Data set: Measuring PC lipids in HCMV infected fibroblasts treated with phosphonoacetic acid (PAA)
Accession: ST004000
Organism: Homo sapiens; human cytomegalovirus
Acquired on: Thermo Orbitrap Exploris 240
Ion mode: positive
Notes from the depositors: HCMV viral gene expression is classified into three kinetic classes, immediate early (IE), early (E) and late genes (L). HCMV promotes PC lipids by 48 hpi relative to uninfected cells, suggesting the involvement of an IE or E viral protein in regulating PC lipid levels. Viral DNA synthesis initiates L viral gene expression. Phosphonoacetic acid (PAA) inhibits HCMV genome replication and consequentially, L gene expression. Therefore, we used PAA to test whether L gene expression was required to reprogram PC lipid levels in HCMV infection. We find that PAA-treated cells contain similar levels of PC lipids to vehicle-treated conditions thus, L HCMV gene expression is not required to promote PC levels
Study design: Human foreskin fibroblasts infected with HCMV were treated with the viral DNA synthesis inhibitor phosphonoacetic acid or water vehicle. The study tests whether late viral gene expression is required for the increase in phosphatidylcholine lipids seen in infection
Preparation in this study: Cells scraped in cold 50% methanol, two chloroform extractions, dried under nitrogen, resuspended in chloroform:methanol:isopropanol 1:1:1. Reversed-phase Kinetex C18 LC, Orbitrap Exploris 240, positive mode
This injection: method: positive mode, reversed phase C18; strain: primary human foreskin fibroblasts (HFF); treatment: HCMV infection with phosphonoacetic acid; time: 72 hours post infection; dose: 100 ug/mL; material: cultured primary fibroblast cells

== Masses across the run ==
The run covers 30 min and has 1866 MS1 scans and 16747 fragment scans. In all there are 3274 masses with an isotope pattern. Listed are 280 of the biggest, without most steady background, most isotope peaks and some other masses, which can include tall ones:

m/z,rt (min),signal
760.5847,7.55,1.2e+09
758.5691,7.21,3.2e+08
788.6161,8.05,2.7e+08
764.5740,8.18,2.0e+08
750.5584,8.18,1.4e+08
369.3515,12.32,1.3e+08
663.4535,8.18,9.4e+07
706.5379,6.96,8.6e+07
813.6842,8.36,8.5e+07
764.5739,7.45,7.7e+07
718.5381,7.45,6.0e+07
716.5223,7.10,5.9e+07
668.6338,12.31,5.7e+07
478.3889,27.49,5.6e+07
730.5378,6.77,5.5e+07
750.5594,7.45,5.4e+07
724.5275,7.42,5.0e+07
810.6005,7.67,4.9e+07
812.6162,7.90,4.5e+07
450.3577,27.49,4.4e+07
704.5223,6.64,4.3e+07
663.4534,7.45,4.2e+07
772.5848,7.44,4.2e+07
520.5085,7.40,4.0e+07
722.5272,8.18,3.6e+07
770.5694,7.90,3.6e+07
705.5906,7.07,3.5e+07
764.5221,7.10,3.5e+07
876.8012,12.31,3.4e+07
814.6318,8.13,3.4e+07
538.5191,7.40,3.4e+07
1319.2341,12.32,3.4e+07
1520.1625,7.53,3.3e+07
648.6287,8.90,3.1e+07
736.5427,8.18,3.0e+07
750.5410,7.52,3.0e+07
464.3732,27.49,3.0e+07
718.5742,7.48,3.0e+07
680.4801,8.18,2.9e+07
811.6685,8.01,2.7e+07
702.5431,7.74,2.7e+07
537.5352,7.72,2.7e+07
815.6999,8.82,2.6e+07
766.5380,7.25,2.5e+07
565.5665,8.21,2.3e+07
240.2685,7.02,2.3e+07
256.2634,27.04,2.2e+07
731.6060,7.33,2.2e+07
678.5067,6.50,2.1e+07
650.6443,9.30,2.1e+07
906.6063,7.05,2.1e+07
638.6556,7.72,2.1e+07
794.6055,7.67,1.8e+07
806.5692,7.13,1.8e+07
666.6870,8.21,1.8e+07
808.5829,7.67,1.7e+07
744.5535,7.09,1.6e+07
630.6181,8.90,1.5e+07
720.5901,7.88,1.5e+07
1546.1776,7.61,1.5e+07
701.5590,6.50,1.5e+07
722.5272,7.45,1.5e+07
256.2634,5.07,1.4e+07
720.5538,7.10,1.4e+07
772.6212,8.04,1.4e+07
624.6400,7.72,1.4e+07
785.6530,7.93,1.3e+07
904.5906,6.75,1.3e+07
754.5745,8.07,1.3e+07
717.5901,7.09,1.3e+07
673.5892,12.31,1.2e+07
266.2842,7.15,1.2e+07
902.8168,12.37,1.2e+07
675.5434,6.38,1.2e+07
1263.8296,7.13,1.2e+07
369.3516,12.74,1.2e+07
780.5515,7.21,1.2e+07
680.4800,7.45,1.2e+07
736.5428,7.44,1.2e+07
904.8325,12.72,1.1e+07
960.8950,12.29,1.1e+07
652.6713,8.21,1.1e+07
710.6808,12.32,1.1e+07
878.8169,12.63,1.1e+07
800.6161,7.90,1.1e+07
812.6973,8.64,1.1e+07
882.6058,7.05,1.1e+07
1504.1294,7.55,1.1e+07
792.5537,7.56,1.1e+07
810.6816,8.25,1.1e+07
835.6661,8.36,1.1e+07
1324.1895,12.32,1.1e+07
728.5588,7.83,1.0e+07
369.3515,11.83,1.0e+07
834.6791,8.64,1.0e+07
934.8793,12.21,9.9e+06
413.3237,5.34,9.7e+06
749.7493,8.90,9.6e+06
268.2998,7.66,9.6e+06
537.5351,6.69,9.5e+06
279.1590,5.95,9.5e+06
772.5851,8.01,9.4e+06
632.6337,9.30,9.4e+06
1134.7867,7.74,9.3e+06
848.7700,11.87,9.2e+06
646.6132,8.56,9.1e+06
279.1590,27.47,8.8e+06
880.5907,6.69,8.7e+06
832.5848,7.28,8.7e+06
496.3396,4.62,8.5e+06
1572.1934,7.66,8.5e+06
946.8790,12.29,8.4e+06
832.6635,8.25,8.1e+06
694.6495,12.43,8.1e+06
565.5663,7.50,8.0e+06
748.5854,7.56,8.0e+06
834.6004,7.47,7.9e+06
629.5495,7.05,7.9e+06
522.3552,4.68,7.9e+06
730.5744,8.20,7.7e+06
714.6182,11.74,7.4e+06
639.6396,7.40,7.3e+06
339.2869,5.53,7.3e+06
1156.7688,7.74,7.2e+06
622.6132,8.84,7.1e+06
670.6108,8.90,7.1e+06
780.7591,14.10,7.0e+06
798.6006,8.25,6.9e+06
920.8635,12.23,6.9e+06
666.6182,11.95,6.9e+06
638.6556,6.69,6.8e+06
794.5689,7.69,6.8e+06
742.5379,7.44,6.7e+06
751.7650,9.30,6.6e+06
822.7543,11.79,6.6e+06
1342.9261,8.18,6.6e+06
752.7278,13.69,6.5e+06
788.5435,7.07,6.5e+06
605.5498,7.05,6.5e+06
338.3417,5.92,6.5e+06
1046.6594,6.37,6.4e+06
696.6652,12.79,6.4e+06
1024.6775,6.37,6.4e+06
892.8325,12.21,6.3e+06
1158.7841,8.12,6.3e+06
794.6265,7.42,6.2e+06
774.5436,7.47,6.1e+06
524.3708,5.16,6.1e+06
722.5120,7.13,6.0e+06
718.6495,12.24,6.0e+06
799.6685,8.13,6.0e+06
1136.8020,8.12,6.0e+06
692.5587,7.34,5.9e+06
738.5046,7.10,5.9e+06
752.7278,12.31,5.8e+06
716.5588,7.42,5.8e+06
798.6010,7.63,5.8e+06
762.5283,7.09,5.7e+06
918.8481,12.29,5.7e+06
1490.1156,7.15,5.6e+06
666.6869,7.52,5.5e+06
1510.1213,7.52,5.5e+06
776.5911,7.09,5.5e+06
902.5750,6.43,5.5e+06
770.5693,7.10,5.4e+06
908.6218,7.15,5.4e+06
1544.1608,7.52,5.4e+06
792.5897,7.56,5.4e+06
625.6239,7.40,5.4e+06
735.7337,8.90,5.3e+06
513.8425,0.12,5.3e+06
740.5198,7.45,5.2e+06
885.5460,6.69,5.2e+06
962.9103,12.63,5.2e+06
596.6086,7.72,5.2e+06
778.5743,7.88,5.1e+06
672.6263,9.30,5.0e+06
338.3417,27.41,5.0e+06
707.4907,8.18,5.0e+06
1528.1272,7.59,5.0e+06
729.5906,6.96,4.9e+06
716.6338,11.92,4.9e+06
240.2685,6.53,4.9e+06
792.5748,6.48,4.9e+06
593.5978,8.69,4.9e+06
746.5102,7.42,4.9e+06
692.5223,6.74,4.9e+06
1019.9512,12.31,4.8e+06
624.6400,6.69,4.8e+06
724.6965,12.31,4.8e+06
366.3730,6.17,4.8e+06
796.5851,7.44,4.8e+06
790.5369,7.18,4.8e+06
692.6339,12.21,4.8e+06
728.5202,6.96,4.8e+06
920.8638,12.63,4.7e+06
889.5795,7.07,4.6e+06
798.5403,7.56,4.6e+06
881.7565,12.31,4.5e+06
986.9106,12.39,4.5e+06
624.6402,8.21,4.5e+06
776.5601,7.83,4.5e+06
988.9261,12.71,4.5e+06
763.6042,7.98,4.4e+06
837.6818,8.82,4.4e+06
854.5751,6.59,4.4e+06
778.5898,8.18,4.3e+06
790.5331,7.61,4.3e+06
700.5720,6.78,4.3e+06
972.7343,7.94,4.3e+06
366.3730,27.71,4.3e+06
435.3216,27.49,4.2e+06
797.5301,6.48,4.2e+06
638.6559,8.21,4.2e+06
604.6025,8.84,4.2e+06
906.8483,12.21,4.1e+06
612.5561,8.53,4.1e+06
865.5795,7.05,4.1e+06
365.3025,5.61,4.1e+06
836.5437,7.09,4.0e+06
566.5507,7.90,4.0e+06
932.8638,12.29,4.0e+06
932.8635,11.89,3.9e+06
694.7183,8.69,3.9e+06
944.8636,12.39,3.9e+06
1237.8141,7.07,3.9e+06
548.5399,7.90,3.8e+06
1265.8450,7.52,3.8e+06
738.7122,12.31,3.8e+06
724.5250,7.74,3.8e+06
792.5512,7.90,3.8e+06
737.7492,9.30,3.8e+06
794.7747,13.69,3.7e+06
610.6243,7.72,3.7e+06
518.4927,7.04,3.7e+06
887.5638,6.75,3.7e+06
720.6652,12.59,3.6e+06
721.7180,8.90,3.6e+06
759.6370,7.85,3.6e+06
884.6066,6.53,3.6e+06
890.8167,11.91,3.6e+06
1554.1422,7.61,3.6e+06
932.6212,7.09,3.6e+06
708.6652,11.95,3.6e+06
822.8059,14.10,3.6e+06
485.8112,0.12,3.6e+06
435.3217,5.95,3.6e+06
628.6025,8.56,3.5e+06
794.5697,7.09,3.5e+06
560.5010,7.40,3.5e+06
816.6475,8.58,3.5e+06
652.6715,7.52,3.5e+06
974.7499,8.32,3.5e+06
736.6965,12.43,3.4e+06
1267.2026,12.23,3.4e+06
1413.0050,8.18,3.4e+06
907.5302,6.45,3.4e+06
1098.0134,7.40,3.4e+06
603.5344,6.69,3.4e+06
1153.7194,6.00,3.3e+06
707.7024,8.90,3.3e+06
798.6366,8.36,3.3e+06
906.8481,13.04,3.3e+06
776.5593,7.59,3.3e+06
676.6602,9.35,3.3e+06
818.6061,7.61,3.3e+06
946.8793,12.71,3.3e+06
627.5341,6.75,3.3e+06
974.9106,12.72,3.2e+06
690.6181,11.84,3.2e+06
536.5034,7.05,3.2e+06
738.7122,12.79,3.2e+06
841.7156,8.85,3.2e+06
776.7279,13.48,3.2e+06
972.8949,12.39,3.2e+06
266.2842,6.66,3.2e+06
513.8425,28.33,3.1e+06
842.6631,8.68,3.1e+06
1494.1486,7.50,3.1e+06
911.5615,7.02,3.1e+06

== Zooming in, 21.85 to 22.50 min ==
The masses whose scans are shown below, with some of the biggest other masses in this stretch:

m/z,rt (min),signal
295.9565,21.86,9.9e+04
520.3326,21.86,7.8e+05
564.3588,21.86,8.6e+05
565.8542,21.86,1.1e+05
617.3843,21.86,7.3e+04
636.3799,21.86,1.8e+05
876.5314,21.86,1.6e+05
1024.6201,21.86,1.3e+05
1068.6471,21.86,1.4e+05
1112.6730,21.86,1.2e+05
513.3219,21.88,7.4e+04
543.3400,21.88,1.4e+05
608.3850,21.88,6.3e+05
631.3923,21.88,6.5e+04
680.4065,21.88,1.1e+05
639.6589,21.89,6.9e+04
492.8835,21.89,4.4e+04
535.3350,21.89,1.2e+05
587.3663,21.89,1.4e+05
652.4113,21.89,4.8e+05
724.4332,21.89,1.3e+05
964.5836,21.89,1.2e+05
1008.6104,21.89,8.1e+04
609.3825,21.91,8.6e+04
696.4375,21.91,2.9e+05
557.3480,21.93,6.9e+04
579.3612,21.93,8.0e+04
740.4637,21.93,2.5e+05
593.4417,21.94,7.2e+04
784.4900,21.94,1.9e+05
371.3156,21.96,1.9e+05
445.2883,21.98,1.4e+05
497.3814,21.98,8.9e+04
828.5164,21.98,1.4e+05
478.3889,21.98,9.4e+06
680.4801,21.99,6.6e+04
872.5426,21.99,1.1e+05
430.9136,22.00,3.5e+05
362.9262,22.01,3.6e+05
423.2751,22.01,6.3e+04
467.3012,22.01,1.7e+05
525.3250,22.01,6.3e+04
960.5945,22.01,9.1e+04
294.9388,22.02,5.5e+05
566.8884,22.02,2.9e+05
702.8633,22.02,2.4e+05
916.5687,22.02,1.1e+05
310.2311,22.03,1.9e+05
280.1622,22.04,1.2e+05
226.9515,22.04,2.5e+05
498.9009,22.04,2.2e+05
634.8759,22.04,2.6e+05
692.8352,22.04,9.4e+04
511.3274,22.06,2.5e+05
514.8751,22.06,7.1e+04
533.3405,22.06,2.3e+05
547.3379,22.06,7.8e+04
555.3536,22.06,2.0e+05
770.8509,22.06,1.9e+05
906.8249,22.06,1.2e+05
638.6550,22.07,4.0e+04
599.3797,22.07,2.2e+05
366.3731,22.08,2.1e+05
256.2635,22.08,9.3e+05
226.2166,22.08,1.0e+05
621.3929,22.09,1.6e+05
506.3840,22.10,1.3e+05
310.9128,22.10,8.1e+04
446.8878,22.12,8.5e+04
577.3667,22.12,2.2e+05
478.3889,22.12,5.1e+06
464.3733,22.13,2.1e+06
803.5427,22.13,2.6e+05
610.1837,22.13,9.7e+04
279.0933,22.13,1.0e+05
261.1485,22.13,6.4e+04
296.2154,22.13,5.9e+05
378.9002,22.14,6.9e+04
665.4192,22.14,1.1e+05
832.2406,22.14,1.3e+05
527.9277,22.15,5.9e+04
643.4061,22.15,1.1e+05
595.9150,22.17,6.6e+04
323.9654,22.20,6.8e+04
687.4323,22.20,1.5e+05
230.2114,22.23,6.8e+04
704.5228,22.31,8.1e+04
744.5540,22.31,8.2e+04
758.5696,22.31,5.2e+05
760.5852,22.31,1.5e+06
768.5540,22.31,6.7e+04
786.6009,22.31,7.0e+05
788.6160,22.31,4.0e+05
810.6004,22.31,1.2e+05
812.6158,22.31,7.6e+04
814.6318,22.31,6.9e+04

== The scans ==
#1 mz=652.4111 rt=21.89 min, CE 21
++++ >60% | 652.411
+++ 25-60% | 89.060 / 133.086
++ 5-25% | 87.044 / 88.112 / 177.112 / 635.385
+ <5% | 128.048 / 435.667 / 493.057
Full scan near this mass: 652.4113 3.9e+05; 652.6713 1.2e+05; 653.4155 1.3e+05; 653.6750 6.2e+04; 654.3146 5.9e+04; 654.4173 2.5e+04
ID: Tentative composition C28H62NO15+. Confidence 0.90. Likely class: Organooxygen compounds.
Annotated peaks:
  87.044 C4H7O2+
  89.060 C4H9O2+
  133.086 C6H13O3+
  177.112 C8H17O4+
  635.385 C28H59O15+
  652.411 precursor

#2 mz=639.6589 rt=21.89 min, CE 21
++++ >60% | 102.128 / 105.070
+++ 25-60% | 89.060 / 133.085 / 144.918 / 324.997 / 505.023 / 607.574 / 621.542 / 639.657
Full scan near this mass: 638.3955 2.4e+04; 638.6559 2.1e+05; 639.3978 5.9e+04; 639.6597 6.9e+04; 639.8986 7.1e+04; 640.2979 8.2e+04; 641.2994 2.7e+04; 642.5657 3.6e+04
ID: Unassigned. The spectrum may be mixed.

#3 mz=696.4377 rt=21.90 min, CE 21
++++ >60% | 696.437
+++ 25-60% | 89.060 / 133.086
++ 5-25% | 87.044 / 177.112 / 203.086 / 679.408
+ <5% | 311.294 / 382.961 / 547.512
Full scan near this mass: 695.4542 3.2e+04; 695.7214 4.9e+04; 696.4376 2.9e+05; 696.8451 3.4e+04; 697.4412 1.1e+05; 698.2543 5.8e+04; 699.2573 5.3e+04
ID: [M+NH4]+ of C30H62O16, probably HO-PEG15-OH, OCCOCCOCCOCCOCCOCCOCCOCCOCCOCCOCCOCCOCCOCCOCCO. Confidence 0.84.
Possible structures for C30H62O16 [M+NH4]+ (probability):
  84% HO-PEG15-OH, OCCOCCOCCOCCOCCOCCOCCOCCOCCOCCOCCOCCOCCOCCOCCO
  16% none of these
Annotated peaks:
  87.044 C4H7O2+
  89.060 C4H9O2+ from *CCOCCO
  133.086 C6H13O3+ from *CCOCCOCCO
  177.112 C8H17O4+ from *CCOCCOCCOCCO
  203.086 C16H11+
  311.294 C20H39O2+
  696.437 precursor

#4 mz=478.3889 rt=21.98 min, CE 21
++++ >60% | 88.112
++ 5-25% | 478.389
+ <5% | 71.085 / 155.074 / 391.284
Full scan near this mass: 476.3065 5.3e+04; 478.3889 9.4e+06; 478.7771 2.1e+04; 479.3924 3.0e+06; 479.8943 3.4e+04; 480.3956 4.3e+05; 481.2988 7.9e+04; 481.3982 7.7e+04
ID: Tentative composition C29H52NO4+. Confidence 0.78.
Annotated peaks:
  71.085 C5H11+
  88.112 C5H14N+
  391.284 C24H39O4+
  478.389 precursor

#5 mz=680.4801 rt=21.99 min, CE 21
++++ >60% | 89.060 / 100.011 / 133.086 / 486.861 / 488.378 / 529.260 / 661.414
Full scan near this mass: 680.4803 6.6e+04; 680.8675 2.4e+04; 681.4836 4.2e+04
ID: Composition C42H67NO4P+; not identified further. This ion alone may not settle the call.

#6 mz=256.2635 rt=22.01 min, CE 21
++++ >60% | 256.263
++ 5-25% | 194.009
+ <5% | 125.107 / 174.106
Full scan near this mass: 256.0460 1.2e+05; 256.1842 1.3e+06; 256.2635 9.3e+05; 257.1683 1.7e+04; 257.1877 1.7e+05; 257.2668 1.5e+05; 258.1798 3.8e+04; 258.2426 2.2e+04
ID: Composition C16H34NO+; not identified further. May be an in-source fragment. The spectrum may be mixed.

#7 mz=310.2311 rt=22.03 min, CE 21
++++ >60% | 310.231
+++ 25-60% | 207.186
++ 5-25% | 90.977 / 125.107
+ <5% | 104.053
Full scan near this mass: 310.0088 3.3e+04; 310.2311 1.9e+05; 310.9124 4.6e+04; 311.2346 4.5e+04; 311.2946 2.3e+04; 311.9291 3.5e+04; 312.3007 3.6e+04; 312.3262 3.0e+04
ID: Tentative composition C17H32N3S+. Confidence 0.56.
Possible structures for C17H31N3S [M+H]+ (probability):
  46% N,N'-dicyclohexylthiomorpholine-4-carboximidamide, C1CCC(N=C(NC2CCCCC2)N2CCSCC2)CC1
  54% none of these
Annotated peaks:
  104.053 C4H10NS+
  125.107 C7H13N2+
  207.186 C13H23N2+
  310.231 precursor

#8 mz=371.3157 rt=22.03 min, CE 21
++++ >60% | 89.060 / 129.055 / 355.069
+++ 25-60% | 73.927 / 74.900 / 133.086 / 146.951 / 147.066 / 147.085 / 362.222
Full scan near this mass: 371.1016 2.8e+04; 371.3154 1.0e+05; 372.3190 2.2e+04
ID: Composition C22H43O4+; not identified further.

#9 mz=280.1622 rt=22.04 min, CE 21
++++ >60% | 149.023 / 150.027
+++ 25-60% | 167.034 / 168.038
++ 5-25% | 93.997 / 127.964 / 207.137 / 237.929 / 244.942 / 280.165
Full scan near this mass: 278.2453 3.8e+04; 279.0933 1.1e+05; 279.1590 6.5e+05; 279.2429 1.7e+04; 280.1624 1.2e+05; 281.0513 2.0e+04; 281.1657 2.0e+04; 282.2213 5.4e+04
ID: Composition C16H23O4+; not identified further. The selected precursor is its M+1 isotope peak.

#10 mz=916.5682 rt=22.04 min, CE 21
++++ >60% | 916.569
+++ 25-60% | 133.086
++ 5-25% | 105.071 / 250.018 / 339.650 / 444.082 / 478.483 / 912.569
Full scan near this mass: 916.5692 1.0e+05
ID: Tentative composition C40H86NO21+. A better scan would help confirm this.

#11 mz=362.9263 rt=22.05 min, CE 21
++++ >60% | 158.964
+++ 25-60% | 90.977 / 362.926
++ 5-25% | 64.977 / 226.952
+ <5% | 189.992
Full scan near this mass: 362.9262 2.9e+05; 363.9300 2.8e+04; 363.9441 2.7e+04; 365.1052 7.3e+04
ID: Reads as salt cluster ion. Confidence 0.94.

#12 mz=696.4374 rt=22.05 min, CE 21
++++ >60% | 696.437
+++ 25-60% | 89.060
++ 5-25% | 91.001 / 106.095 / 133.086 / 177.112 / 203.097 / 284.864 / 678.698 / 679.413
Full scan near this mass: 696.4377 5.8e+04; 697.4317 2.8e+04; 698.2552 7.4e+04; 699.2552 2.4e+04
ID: [M+NH4]+ of C30H62O16, probably HO-PEG15-OH, OCCOCCOCCOCCOCCOCCOCCOCCOCCOCCOCCOCCOCCOCCOCCO. Confidence 0.84.
Possible structures for C30H62O16 [M+NH4]+ (probability):
  84% HO-PEG15-OH, OCCOCCOCCOCCOCCOCCOCCOCCOCCOCCOCCOCCOCCOCCOCCO
  16% none of these
Annotated peaks:
  89.060 C4H9O2+ from *CCOCCO
  133.086 C6H13O3+ from *CCOCCOCCO
  177.112 C8H17O4+ from *CCOCCOCCOCCO
  679.413 C30H63O16+
  696.437 precursor

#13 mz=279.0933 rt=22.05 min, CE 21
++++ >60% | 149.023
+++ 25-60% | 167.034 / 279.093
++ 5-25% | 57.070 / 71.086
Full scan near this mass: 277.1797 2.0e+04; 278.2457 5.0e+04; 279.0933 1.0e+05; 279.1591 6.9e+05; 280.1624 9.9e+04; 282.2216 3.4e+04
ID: No confident match or formula. The spectrum may be mixed.

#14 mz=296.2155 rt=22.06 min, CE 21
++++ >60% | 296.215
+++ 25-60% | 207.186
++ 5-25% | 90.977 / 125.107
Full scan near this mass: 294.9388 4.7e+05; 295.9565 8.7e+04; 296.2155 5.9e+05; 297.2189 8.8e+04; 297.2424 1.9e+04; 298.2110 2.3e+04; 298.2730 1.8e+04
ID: Candidate ion formulas, none certain: C16H30N3S+, score 0.63. Under C16H30N3S+: peaks explained: 207.186 C13H23N2+, 125.107 C7H13N2+.

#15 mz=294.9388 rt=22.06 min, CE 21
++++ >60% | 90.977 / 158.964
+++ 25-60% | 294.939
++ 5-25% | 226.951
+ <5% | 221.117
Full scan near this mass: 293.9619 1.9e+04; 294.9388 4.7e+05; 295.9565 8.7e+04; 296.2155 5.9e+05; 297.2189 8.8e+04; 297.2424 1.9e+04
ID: Reads as salt cluster ion. Confidence 0.80.

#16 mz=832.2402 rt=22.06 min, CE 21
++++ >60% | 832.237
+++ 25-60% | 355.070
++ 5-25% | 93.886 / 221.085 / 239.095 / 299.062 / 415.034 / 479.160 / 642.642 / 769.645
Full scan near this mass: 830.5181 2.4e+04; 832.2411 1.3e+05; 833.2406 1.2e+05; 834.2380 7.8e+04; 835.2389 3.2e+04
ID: Reads as siloxane background ion. Confidence 0.95.

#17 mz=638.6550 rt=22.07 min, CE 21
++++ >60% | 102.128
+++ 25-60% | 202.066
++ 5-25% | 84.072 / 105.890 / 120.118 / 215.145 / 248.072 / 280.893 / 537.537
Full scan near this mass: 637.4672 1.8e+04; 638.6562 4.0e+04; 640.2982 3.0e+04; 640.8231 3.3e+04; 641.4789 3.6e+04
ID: Candidate ion formulas, none certain: C40H84N3O2+, score 0.10.

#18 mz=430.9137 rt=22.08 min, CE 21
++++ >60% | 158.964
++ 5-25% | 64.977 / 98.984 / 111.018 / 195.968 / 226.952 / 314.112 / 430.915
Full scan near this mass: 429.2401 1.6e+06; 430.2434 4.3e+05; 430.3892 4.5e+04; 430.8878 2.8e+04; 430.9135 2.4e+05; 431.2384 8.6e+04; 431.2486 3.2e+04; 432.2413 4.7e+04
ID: Reads as salt cluster ion. A better scan would help confirm this. Confidence 0.78. The spectrum may be mixed.

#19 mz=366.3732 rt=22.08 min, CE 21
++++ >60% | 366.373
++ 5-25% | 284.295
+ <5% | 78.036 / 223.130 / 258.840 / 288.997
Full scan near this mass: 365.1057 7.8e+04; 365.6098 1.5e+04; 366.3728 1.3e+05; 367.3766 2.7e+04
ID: Tentative composition C24H48NO+.

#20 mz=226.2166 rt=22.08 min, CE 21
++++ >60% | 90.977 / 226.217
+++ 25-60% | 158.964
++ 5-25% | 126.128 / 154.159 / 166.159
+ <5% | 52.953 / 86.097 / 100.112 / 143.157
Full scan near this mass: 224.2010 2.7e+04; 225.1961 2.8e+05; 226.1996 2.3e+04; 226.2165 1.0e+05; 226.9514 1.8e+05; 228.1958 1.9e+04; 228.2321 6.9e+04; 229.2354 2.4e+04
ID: Composition C14H28NO+; not identified further. A better scan would help confirm this.

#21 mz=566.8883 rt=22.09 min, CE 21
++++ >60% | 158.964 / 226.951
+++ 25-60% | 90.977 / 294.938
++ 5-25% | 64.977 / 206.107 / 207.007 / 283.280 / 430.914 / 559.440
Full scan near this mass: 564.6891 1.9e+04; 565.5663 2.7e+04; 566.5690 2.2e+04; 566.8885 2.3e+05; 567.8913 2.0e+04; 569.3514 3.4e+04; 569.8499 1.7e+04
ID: Reads as salt cluster ion. Confidence 0.80.

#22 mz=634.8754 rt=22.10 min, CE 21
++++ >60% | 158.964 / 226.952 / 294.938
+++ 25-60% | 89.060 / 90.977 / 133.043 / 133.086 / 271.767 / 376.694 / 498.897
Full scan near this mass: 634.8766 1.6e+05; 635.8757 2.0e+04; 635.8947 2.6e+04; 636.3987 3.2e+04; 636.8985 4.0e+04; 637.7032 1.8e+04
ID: Reads as salt cluster ion. Confidence 0.80.

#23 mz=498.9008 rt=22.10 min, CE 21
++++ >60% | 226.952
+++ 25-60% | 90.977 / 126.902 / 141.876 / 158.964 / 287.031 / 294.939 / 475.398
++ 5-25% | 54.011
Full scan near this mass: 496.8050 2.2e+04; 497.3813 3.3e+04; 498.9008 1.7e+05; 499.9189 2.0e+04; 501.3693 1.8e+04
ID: Reads as salt cluster ion. Confidence 0.80.

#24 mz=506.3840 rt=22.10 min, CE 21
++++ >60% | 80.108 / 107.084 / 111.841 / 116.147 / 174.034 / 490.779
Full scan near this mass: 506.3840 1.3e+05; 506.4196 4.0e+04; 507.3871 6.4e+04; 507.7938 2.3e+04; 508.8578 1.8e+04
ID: Tentative composition C30H52NO5+. A better scan would help confirm this. Some main peaks are unassigned, so the spectrum may be mixed.

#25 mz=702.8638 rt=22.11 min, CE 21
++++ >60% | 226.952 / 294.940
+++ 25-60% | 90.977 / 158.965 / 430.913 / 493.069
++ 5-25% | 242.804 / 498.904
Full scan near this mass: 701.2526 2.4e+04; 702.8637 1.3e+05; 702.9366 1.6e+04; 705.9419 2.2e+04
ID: Reads as salt cluster ion. Confidence 0.64.

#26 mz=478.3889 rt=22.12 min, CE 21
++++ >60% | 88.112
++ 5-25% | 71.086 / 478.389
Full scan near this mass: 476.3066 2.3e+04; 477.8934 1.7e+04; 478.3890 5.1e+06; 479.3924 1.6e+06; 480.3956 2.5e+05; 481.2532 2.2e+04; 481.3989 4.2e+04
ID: Tentative composition C29H52NO4+. Confidence 0.87.
Annotated peaks:
  71.086 C5H11+
  88.112 C5H14N+
  478.389 precursor

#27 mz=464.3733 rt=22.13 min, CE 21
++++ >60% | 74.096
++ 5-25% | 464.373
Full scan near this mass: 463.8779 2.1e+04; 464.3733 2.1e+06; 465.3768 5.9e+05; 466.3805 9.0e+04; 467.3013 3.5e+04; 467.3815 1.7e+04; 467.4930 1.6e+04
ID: Tentative composition C28H50NO4+. Confidence 0.78.
Annotated peaks:
  74.096 C4H12N+
  464.373 precursor

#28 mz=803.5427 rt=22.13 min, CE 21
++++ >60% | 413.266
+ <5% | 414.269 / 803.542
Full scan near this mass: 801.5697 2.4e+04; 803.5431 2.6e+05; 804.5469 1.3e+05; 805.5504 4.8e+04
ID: Tentative composition C48H76NaO8+. Confidence 0.64.
Annotated peaks:
  413.266 C24H38NaO4+
  803.542 precursor

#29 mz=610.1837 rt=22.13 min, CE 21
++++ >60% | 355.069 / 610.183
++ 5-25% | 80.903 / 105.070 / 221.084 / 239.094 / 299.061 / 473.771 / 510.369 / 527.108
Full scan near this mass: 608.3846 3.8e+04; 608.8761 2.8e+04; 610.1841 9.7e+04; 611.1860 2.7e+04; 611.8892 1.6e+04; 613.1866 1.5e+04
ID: Reads as siloxane background ion. A better scan would help confirm this. Confidence 0.93.

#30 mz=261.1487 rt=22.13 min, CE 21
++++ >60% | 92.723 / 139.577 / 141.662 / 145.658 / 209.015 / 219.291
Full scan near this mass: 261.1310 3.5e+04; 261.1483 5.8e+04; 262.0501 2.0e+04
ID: Tentative composition C16H21O3+. This ion alone may not settle the call.

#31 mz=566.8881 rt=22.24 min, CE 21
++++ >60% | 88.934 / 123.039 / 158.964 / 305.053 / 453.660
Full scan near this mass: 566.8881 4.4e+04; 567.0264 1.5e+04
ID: Reads as salt cluster ion. Confidence 0.65.

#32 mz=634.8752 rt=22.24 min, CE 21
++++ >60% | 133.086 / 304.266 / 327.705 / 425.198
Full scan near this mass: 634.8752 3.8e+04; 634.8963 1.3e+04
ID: Reads as salt cluster ion. A better scan would help confirm this. Confidence 0.78.

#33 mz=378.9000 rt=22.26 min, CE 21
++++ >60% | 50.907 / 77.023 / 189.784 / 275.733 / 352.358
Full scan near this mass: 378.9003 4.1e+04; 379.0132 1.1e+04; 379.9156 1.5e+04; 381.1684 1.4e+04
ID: Reads as inorganic or metal-containing ion. Confidence 0.65.

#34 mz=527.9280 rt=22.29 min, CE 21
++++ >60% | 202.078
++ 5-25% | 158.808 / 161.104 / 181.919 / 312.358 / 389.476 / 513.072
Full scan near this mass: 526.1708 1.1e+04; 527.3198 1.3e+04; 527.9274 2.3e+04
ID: Not annotated.

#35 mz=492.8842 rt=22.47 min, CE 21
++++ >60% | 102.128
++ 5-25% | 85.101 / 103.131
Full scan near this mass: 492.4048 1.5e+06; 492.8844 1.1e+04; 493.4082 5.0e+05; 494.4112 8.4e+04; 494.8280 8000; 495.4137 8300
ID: Unknown. The spectrum may be mixed.

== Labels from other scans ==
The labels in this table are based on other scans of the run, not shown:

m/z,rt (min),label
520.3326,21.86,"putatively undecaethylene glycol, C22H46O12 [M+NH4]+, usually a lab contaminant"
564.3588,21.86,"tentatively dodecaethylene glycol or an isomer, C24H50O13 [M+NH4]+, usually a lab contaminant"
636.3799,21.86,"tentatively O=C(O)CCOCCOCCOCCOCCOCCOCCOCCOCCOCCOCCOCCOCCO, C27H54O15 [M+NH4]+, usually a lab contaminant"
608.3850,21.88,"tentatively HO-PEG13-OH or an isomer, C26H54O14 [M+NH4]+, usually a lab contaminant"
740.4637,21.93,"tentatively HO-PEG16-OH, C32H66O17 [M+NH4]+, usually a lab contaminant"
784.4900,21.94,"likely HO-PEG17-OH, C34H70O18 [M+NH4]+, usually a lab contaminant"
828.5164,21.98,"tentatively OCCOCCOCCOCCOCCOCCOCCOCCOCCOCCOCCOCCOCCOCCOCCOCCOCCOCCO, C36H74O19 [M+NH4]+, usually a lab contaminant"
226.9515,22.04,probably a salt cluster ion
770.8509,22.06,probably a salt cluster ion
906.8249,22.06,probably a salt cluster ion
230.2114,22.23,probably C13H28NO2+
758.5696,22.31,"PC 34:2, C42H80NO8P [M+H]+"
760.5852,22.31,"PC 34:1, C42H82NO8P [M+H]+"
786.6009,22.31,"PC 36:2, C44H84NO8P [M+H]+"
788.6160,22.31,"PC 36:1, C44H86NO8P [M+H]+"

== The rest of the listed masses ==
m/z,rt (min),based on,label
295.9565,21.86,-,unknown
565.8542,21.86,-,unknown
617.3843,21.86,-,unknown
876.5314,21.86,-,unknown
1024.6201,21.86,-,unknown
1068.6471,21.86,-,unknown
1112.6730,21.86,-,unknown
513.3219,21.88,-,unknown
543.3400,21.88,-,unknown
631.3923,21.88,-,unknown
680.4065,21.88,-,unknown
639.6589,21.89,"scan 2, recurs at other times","unknown (perhaps background, or a peak's tail)"
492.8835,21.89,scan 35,unknown
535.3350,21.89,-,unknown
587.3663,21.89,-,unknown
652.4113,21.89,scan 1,tentatively C28H62NO15+
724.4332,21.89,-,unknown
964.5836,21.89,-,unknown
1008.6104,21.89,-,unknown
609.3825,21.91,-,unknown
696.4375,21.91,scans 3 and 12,"likely HO-PEG15-OH, C30H62O16 [M+NH4]+, usually a lab contaminant"
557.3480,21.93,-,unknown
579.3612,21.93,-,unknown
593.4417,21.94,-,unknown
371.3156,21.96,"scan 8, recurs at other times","probably C22H43O4+ (perhaps background, or a peak's tail)"
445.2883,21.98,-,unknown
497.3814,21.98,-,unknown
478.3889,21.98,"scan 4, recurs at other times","tentatively C29H52NO4+ (perhaps background, or a peak's tail)"
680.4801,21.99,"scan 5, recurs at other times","probably C42H67NO4P+ (perhaps background, or a peak's tail)"
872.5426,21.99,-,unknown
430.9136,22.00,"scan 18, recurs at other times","probably a salt cluster ion (perhaps background, or a peak's tail)"
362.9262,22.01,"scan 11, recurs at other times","probably a salt cluster ion (perhaps background, or a peak's tail)"
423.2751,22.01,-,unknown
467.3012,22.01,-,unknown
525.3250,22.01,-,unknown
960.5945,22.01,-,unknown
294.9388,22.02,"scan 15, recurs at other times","probably a salt cluster ion (perhaps background, or a peak's tail)"
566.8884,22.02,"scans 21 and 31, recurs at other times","probably a salt cluster ion (perhaps background, or a peak's tail)"
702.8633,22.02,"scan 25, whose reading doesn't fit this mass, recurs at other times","unknown (perhaps background, or a peak's tail)"
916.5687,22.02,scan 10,tentatively C40H86NO21+
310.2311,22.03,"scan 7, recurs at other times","tentatively C17H32N3S+ (perhaps background, or a peak's tail)"
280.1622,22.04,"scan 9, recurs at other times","perhaps an isotope peak of C16H23O4+ (perhaps background, or a peak's tail)"
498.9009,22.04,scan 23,probably a salt cluster ion
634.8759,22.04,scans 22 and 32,probably a salt cluster ion
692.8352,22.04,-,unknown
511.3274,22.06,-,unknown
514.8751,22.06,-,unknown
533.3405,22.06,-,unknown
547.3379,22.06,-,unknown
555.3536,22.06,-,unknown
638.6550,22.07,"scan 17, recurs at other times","unknown (perhaps background, or a peak's tail)"
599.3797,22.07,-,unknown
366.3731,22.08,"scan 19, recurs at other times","tentatively C24H48NO+ (perhaps background, or a peak's tail)"
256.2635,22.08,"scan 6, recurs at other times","probably C16H34NO+ (the spectrum may be mixed) (perhaps background, or a peak's tail)"
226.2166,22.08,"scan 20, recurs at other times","probably C14H28NO+ (perhaps background, or a peak's tail)"
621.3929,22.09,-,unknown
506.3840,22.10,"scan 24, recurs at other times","tentatively C30H52NO5+ (the spectrum may be mixed) (perhaps background, or a peak's tail)"
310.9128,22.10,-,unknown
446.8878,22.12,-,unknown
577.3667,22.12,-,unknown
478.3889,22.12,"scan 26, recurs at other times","tentatively C29H52NO4+ (perhaps background, or a peak's tail)"
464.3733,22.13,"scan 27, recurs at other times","tentatively C28H50NO4+ (perhaps background, or a peak's tail)"
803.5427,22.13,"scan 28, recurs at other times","tentatively C48H76NaO8+ (perhaps background, or a peak's tail)"
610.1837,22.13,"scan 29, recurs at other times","probably a siloxane background ion (perhaps background, or a peak's tail)"
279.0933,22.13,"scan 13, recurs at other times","unknown (perhaps background, or a peak's tail)"
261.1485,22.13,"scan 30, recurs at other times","tentatively C16H21O3+ (perhaps background, or a peak's tail)"
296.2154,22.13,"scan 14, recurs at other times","unknown (perhaps background, or a peak's tail)"
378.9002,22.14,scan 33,probably an inorganic or metal-containing ion
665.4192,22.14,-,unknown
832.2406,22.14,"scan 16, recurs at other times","probably a siloxane background ion (perhaps background, or a peak's tail)"
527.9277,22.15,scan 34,unknown
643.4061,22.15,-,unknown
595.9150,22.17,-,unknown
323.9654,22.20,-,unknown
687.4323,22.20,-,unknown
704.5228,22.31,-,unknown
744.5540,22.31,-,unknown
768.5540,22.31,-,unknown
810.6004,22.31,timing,probably [M+Na]+ of the molecule that gives 788.6160 (PC 36:1)
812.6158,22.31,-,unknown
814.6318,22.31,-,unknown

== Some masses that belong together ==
- At 22.31 min, 2 masses probably come from one molecule, PC 36:1 (C44H86NO8P): 788.6160 [M+H]+ and 810.6004 [M+Na]+.